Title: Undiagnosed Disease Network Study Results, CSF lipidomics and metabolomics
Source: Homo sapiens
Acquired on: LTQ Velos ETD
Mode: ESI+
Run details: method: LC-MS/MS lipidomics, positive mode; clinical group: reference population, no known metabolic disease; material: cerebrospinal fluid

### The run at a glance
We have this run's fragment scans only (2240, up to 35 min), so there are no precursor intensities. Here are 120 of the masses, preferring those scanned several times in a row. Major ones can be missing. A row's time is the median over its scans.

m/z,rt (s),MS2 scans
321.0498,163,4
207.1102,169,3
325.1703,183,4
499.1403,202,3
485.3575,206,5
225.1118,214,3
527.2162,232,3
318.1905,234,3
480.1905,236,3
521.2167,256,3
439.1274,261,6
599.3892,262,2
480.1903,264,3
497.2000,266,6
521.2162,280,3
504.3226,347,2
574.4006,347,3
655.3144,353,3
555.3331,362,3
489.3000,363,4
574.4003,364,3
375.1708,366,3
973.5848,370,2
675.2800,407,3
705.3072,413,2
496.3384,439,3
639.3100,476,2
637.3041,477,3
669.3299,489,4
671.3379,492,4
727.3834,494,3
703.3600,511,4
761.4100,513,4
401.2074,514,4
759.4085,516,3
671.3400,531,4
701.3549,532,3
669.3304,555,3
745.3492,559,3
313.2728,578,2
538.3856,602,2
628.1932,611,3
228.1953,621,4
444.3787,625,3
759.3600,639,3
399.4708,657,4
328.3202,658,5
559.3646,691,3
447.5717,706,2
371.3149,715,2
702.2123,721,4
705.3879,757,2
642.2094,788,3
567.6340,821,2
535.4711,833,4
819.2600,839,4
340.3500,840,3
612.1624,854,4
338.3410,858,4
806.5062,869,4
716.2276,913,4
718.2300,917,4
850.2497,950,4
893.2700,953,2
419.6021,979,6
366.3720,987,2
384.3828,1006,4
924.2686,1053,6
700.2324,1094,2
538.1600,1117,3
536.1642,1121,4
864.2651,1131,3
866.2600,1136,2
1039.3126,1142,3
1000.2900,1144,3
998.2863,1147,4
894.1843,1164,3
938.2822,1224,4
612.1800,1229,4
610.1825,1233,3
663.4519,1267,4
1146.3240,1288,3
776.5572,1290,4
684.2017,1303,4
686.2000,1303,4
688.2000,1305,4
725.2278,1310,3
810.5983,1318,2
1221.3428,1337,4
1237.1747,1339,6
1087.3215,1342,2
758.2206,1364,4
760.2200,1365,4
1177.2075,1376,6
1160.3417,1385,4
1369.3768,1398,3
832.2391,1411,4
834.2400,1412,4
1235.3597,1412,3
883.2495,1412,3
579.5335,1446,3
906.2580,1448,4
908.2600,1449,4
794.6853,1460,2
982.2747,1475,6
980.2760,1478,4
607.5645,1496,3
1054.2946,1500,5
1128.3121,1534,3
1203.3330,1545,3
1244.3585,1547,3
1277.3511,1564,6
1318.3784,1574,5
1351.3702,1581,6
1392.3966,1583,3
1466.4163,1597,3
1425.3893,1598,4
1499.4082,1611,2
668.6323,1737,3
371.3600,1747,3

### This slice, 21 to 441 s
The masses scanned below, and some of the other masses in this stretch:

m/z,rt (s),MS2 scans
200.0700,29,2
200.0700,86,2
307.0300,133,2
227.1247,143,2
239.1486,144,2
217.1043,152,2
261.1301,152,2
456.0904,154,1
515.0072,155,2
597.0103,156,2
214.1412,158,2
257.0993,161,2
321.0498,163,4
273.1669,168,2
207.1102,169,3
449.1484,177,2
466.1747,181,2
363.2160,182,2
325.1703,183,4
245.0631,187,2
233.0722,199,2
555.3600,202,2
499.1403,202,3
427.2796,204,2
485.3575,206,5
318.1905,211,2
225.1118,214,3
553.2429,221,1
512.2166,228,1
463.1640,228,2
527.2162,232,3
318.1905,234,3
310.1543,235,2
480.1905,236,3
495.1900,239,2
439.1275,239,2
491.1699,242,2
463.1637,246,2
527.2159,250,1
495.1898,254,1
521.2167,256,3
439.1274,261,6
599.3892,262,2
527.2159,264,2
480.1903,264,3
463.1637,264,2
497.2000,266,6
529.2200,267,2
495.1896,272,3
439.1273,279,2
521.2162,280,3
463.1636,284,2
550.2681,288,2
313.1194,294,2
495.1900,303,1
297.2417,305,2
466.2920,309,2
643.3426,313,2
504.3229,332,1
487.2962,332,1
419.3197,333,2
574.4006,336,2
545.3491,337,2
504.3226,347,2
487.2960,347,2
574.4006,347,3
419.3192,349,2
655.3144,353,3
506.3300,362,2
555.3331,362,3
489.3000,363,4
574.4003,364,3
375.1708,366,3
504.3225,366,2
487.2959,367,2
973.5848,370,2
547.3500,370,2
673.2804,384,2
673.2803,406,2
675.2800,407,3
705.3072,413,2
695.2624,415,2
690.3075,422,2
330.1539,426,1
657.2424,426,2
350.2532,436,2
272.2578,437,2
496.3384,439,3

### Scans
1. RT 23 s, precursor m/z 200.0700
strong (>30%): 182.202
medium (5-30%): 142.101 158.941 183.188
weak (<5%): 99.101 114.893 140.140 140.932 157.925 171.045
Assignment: Best ion formula, uncertain: C12H10NO2+. Much of the strong signal is not assigned to this ion.

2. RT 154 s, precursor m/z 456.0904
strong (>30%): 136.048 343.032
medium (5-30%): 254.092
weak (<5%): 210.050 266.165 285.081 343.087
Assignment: Formula candidates: C14H22N3O12S+ 0.54. The first would be C14H21N3O12S as [M+H]+.

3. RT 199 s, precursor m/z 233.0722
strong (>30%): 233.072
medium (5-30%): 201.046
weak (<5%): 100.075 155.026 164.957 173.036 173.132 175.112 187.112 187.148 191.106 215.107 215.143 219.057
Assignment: Best ion formula, uncertain: C13H14O2P+. The call may need more than this one scan. Estimated probability 0.73.
Peaks: 233.072: C13H14O2P+ (precursor) | 219.057: C12H12O2P+ (loss of CH2) | 155.026: C7H8O2P+ (loss of C6H6)
Chance of each structure for C13H13O2P [M+H]+: 40% [methoxy(phenyl)phosphoryl]benzene, COP(=O)(c1ccccc1)c1ccccc1 | 60% not listed

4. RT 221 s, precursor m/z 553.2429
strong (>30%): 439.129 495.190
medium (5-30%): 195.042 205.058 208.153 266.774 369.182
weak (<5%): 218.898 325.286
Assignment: Unknown.

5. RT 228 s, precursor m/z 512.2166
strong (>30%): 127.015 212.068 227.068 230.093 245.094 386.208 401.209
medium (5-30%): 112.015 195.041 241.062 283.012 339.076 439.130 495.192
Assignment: Losses from the precursor: NH3 to 495.192.

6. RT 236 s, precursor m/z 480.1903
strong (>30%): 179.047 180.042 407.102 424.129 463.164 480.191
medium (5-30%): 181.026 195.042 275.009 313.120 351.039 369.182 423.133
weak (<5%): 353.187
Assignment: Losses from the precursor: NH3 to 463.164, C4H8 to 424.129.

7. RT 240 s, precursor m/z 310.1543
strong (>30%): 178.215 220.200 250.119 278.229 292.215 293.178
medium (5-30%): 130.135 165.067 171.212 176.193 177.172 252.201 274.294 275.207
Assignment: Best ion formula, uncertain: C18H20N3O2+. Much of the strong signal is not assigned to this ion.

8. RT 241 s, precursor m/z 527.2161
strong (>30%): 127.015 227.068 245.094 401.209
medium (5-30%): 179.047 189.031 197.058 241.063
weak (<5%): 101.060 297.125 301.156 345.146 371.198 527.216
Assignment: Likely formula C22H40O10P2 ([M+H]+, ion C22H41O10P2+). Estimated probability 0.81.
Peaks: 527.216: C22H41O10P2+ (precursor) | 401.209: C20H34O6P+ | 245.094: C11H18O4P+ | 241.063: C11H14O4P+ | 227.068: C7H16O6P+ | 197.058: C6H14O5P+ | 189.031: C7H10O4P+ | 179.047: C6H12O4P+ | 127.015: C2H8O4P+
Chance of each structure for C22H40O10P2 [M+H]+: 14% COP(=O)(OC)OCC(CO)(CO)COP(=O)(OC)Oc1ccc(C(C)(C)C)cc1C(C)(C)C (in silico) | 86% not listed

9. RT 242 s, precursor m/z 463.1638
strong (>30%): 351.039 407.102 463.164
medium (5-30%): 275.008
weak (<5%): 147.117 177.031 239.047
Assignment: Formula candidates: C20H33O8P2+ 0.22. Losses from the precursor: C4H8 to 407.102.

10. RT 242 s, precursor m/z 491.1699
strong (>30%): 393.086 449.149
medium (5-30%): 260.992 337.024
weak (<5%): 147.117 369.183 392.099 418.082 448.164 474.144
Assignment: Unassigned.

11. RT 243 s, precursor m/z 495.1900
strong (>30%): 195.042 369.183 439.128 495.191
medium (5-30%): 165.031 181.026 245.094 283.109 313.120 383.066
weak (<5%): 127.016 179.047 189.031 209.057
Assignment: Formula candidates: C21H37O9P2+ 0.80. The first would be C21H36O9P2 as [M+H]+. If C21H37O9P2+: assigned product ions: 439.128 C17H29O9P2+, 383.066 C13H21O9P2+, 369.183 C19H30O5P+, 313.120 C15H22O5P+, 283.109 C14H20O4P+, 245.094 C11H18O4P+, 195.042 C6H12O5P+, 181.026 C5H10O5P+, 179.047 C6H12O4P+, 165.031 C5H10O4P+. Losses from the precursor: C4H8 to 439.128.

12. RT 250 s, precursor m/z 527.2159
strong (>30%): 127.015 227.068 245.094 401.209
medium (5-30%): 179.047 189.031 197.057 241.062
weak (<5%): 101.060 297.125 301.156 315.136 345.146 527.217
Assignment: Likely formula C22H40O10P2 ([M+H]+, ion C22H41O10P2+). Estimated probability 0.81.
Peaks: 527.217: C22H41O10P2+ (precursor) | 401.209: C20H34O6P+ | 245.094: C11H18O4P+ | 241.062: C11H14O4P+ | 227.068: C7H16O6P+ | 197.057: C6H14O5P+ | 189.031: C7H10O4P+ | 179.047: C6H12O4P+ | 127.015: C2H8O4P+ | 101.060: C5H9O2+
Chance of each structure for C22H40O10P2 [M+H]+: 14% COP(=O)(OC)OCC(CO)(CO)COP(=O)(OC)Oc1ccc(C(C)(C)C)cc1C(C)(C)C (in silico) | 86% not listed

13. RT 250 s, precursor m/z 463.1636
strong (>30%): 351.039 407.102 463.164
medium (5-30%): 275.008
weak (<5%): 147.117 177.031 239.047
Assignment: Formula candidates: C20H33O8P2+ 0.40. Losses from the precursor: C4H8 to 407.102.

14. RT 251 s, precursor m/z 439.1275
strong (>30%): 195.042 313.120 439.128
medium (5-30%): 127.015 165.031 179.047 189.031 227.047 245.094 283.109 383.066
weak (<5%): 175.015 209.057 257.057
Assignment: Formula candidates: C17H29O9P2+ 0.16.

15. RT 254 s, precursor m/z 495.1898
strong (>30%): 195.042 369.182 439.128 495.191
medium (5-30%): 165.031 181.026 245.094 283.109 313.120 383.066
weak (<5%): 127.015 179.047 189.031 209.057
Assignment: Formula candidates: C21H37O9P2+ 0.87. The first would be C21H36O9P2 as [M+H]+. If C21H37O9P2+: fragment formulas: 439.128 C17H29O9P2+, 383.066 C13H21O9P2+, 369.182 C19H30O5P+, 313.120 C15H22O5P+, 283.109 C14H20O4P+, 245.094 C11H18O4P+, 195.042 C6H12O5P+, 189.031 C7H10O4P+, 181.026 C5H10O5P+, 179.047 C6H12O4P+, 165.031 C5H10O4P+. Losses from the precursor: C4H8 to 439.128.

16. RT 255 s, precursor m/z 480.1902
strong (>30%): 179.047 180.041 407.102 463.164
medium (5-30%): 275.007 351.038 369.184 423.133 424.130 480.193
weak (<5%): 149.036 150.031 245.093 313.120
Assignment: Losses from the precursor: NH3 to 463.164.

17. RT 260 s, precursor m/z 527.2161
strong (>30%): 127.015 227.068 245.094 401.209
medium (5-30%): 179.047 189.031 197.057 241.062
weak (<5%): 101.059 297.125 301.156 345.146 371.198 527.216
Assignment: Likely formula C22H40O10P2 ([M+H]+, ion C22H41O10P2+). Estimated probability 0.81.
Peaks: 527.216: C22H41O10P2+ (precursor) | 401.209: C20H34O6P+ | 245.094: C11H18O4P+ | 241.062: C11H14O4P+ | 227.068: C7H16O6P+ | 197.057: C6H14O5P+ | 189.031: C7H10O4P+ | 179.047: C6H12O4P+ | 127.015: C2H8O4P+ | 101.059: C5H9O2+
Chance of each structure for C22H40O10P2 [M+H]+: 14% COP(=O)(OC)OCC(CO)(CO)COP(=O)(OC)Oc1ccc(C(C)(C)C)cc1C(C)(C)C (in silico) | 86% not listed

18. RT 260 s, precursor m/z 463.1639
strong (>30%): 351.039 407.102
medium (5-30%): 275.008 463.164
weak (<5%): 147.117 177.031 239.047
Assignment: Formula candidates: C20H33O8P2+ 0.19. Losses from the precursor: C4H8 to 407.102.

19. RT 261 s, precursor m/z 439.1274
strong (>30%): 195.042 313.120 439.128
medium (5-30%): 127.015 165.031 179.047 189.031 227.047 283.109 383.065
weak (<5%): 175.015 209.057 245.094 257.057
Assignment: Formula candidates: C17H29O9P2+ 0.42; C22H25NaO6P+ 0.21.

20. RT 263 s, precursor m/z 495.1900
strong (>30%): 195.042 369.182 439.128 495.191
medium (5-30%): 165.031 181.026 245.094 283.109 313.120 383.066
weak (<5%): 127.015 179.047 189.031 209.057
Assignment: Formula candidates: C21H37O9P2+ 0.81. The first would be C21H36O9P2 as [M+H]+. If C21H37O9P2+: fragment formulas: 439.128 C17H29O9P2+, 383.066 C13H21O9P2+, 369.182 C19H30O5P+, 313.120 C15H22O5P+, 283.109 C14H20O4P+, 245.094 C11H18O4P+, 209.057 C7H14O5P+, 195.042 C6H12O5P+, 189.031 C7H10O4P+, 181.026 C5H10O5P+, 179.047 C6H12O4P+, 165.031 C5H10O4P+, 127.015 C2H8O4P+. Losses from the precursor: C4H8 to 439.128.

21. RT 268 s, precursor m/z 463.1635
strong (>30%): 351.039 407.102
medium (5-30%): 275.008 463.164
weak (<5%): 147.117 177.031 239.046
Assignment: Formula candidates: C20H33O8P2+ 0.47. Losses from the precursor: C4H8 to 407.102.

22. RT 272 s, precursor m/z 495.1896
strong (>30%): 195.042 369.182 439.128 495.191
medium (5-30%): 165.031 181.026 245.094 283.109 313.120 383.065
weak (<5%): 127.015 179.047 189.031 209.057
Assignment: Formula candidates: C21H37O9P2+ 0.87. The first would be C21H36O9P2 as [M+H]+. If C21H37O9P2+: fragments: 439.128 C17H29O9P2+, 383.065 C13H21O9P2+, 369.182 C19H30O5P+, 313.120 C15H22O5P+, 283.109 C14H20O4P+, 245.094 C11H18O4P+, 195.042 C6H12O5P+, 189.031 C7H10O4P+, 181.026 C5H10O5P+, 179.047 C6H12O4P+, 165.031 C5H10O4P+. Losses from the precursor: C4H8 to 439.128.

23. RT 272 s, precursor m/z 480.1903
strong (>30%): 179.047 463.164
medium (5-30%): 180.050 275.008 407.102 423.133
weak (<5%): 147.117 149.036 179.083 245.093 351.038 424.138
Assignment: Formula candidates: C20H36NO8P2+ 0.30. Losses from the precursor: NH3 to 463.164.

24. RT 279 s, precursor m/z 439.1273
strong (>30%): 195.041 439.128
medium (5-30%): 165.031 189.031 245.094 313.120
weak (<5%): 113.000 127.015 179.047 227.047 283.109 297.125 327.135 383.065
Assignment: Formula candidates: C17H29O9P2+ 0.48; C22H25NaO6P+ 0.22.

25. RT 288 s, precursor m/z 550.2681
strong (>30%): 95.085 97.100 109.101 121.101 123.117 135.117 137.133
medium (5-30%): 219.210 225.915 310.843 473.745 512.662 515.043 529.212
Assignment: Formula candidates: C34H36N3O4+ 0.16. Low-mass fragments fit 137.133 C10H17+, 135.117 C10H15+, 123.117 C9H15+, 121.101 C9H13+, 109.101 C8H13+, 95.085 C7H11+.

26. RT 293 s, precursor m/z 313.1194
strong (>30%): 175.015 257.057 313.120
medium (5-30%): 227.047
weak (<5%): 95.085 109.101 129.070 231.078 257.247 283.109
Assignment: Formula candidates: C15H22O5P+ 0.47; C16H22ClO4+ 0.15. Losses from the precursor: C4H8 to 257.057. Low-mass fragments fit 129.070 C10H9+.

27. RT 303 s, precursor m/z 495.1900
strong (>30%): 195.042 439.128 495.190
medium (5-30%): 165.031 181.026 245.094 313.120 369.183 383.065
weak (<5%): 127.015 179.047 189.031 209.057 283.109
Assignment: Formula candidates: C21H37O9P2+ 0.82. The first would be C21H36O9P2 as [M+H]+. If C21H37O9P2+: assigned product ions: 439.128 C17H29O9P2+, 383.065 C13H21O9P2+, 369.183 C19H30O5P+, 313.120 C15H22O5P+, 283.109 C14H20O4P+, 245.094 C11H18O4P+, 195.042 C6H12O5P+, 189.031 C7H10O4P+, 181.026 C5H10O5P+, 165.031 C5H10O4P+. Losses from the precursor: C4H8 to 439.128.

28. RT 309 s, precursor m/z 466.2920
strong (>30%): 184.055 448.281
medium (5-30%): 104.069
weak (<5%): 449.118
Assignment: Tentatively the lipid LPC 14:1 (C22H44NO7P, [M+H]+). This scan alone may not settle the call. Estimated probability 0.62.
Peaks: 448.281: C22H43NO6P+ (loss of H2O)

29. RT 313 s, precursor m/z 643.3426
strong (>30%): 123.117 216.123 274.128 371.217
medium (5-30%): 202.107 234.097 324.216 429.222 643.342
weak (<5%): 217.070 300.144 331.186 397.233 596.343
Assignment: Formula candidates: C31H51N2O12+ 0.31. Low-mass fragments fit 123.117 C9H15+.

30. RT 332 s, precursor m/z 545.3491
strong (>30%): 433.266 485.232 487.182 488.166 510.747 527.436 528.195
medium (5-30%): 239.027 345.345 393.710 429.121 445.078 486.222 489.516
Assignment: Best ion formula, uncertain: C31H50N2O4P+. This ion alone may not settle the call. Much of the strong signal is not assigned to this ion.

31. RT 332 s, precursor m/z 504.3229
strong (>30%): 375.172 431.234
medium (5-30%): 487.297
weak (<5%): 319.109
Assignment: Best ion formula, uncertain: C29H47NO4P+. Estimated probability 0.59.
Peaks: 487.297: C29H44O4P+ (loss of NH3) | 431.234: C25H36O4P+ (loss of C4H11N) | 375.172: C21H28O4P+ | 319.109: C17H20O4P+
Chance of each structure for C29H43O4P [M+NH4]+: 47% CC(C)(C)c1cc2c(c(C(C)(C)C)c1)OP(=O)(O)Oc1c(cc(C(C)(C)C)cc1C(C)(C)C)C2 | 53% not listed

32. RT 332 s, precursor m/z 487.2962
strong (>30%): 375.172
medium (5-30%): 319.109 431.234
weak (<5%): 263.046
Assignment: Tentatively CC(C)(C)c1cc2c(c(C(C)(C)C)c1)OP(=O)(O)Oc1c(cc(C(C)(C)C)cc1C(C)(C)C)C2 (C29H43O4P, [M+H]+). Estimated probability 0.54. Class: Organic phosphoric acids and derivatives.
Peaks: 431.234: C25H36O4P+ (loss of C4H8) | 375.172: C21H28O4P+ | 319.109: C17H20O4P+
Chance of each structure for C29H43O4P [M+H]+: 54% CC(C)(C)c1cc2c(c(C(C)(C)C)c1)OP(=O)(O)Oc1c(cc(C(C)(C)C)cc1C(C)(C)C)C2 | 4% CC(C)(C)c1ccc2c(C(C)(C)C)c1Cc1c(C(C)(C)C)ccc(c1C(C)(C)C)OP(=O)(O)O2 | 4% COP1(=O)Oc2c(cc(C(C)(C)C)cc2C(C)(C)C)-c2cc(C(C)(C)C)cc(C(C)(C)C)c2O1 | 4% CC(C)(C)c1cc2c(c(C(C)(C)C)c1)Cc1c(cc(C(C)(C)C)cc1C(C)(C)C)OP(=O)(O)O2 | 34% not listed

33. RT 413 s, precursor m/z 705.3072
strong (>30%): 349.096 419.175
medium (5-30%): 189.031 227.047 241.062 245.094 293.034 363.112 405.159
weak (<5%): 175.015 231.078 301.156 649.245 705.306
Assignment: Formula candidates: C29H54O17P+ 0.44; C34H50NaO14+ 0.35.

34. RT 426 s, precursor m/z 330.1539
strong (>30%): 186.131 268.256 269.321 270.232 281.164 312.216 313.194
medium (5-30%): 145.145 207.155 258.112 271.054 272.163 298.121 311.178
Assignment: Low-mass fragments fit 145.145 C6H17N4+.

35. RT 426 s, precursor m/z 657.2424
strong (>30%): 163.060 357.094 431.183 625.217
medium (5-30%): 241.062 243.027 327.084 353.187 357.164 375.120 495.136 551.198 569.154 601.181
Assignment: Losses from the precursor: CH4O to 625.217. Low-mass fragments fit 163.060 C6H11O5+. Often a marker: 163.060 (hexose oxonium); isomers are possible.

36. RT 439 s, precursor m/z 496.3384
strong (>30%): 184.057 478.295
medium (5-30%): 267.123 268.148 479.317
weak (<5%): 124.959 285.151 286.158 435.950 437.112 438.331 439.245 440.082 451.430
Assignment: Best ion formula, uncertain: C24H51NO7P+. This scan alone may not settle the call.

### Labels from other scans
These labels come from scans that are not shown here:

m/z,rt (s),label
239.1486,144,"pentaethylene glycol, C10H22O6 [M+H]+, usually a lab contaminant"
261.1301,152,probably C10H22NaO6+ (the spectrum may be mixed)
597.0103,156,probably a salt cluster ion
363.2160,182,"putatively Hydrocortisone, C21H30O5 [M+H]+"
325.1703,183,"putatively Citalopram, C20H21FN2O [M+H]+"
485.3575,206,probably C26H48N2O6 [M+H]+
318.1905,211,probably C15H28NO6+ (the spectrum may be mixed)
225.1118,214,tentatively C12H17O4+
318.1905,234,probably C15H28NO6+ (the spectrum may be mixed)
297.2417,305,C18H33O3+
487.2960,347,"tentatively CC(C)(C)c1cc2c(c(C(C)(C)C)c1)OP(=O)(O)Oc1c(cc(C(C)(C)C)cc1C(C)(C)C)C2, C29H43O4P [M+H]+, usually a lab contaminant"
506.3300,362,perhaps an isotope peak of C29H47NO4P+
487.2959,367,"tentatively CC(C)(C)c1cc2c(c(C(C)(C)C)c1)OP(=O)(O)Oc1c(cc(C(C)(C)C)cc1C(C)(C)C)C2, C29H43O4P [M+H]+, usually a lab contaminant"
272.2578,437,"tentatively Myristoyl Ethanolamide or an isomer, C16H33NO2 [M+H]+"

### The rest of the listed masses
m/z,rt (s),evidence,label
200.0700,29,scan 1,tentatively C12H10NO2+ (the spectrum may be mixed)
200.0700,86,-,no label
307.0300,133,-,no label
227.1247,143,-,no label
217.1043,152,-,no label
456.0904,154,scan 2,no label
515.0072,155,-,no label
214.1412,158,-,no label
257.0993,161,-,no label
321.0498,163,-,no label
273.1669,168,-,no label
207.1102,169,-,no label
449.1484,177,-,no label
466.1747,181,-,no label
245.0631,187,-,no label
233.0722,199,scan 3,tentatively C13H14O2P+
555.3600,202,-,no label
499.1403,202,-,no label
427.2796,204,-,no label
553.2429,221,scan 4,no label
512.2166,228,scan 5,no label
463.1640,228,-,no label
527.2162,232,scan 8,probably C22H40O10P2 [M+H]+
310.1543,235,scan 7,tentatively C18H20N3O2+ (the spectrum may be mixed)
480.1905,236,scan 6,no label
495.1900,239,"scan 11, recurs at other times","no label (perhaps background, or a peak's tail)"
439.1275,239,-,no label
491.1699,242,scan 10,no label
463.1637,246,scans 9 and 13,no label
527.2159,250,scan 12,probably C22H40O10P2 [M+H]+
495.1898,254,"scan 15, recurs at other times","no label (perhaps background, or a peak's tail)"
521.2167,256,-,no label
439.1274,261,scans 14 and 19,no label
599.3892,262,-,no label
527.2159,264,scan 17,probably C22H40O10P2 [M+H]+
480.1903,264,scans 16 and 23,no label
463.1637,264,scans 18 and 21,no label
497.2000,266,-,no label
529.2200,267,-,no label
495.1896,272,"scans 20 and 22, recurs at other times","no label (perhaps background, or a peak's tail)"
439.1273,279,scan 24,no label
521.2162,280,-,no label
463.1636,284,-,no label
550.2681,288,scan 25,no label
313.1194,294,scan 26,no label
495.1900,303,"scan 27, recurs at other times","no label (perhaps background, or a peak's tail)"
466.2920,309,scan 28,"tentatively LPC 14:1, C22H44NO7P [M+H]+"
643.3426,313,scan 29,no label
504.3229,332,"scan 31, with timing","probably [M+NH4]+ of the molecule that gives 487.2962 (C29H43O4P), usually a lab contaminant"
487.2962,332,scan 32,"tentatively CC(C)(C)c1cc2c(c(C(C)(C)C)c1)OP(=O)(O)Oc1c(cc(C(C)(C)C)cc1C(C)(C)C)C2, C29H43O4P [M+H]+, usually a lab contaminant"
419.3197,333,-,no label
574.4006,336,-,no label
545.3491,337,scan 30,tentatively C31H50N2O4P+ (the spectrum may be mixed)
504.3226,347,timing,"probably [M+NH4]+ of the molecule that gives 487.2960 (C29H43O4P), usually a lab contaminant"
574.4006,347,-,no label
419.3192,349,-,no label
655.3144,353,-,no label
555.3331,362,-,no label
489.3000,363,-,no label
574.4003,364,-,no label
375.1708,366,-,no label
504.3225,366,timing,"probably [M+NH4]+ of the molecule that gives 487.2959 (C29H43O4P), usually a lab contaminant"
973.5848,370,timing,"probably [2M+H]+ of the molecule that gives 487.2959 (C29H43O4P), usually a lab contaminant"
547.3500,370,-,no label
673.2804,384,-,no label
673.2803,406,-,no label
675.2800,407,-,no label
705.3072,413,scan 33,no label
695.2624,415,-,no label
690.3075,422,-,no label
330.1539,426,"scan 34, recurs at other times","no label (perhaps background, or a peak's tail)"
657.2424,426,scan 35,no label
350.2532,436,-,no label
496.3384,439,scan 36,tentatively C24H51NO7P+

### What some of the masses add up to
- At 332 s, 2 masses probably come from one molecule, tentatively CC(C)(C)c1cc2c(c(C(C)(C)C)c1)OP(=O)(O)Oc1c(cc(C(C)(C)C)cc1C(C)(C)C)C2 (C29H43O4P), usually a lab contaminant: 487.2962 [M+H]+ and 504.3229 [M+NH4]+.
- At 347 s, 2 masses probably come from one molecule, tentatively CC(C)(C)c1cc2c(c(C(C)(C)C)c1)OP(=O)(O)Oc1c(cc(C(C)(C)C)cc1C(C)(C)C)C2 (C29H43O4P), usually a lab contaminant: 487.2960 [M+H]+ and 504.3226 [M+NH4]+.
- At 367 s, 3 masses probably come from one molecule, tentatively CC(C)(C)c1cc2c(c(C(C)(C)C)c1)OP(=O)(O)Oc1c(cc(C(C)(C)C)cc1C(C)(C)C)C2 (C29H43O4P), usually a lab contaminant: 487.2959 [M+H]+, 504.3225 [M+NH4]+ and 973.5848 [2M+H]+.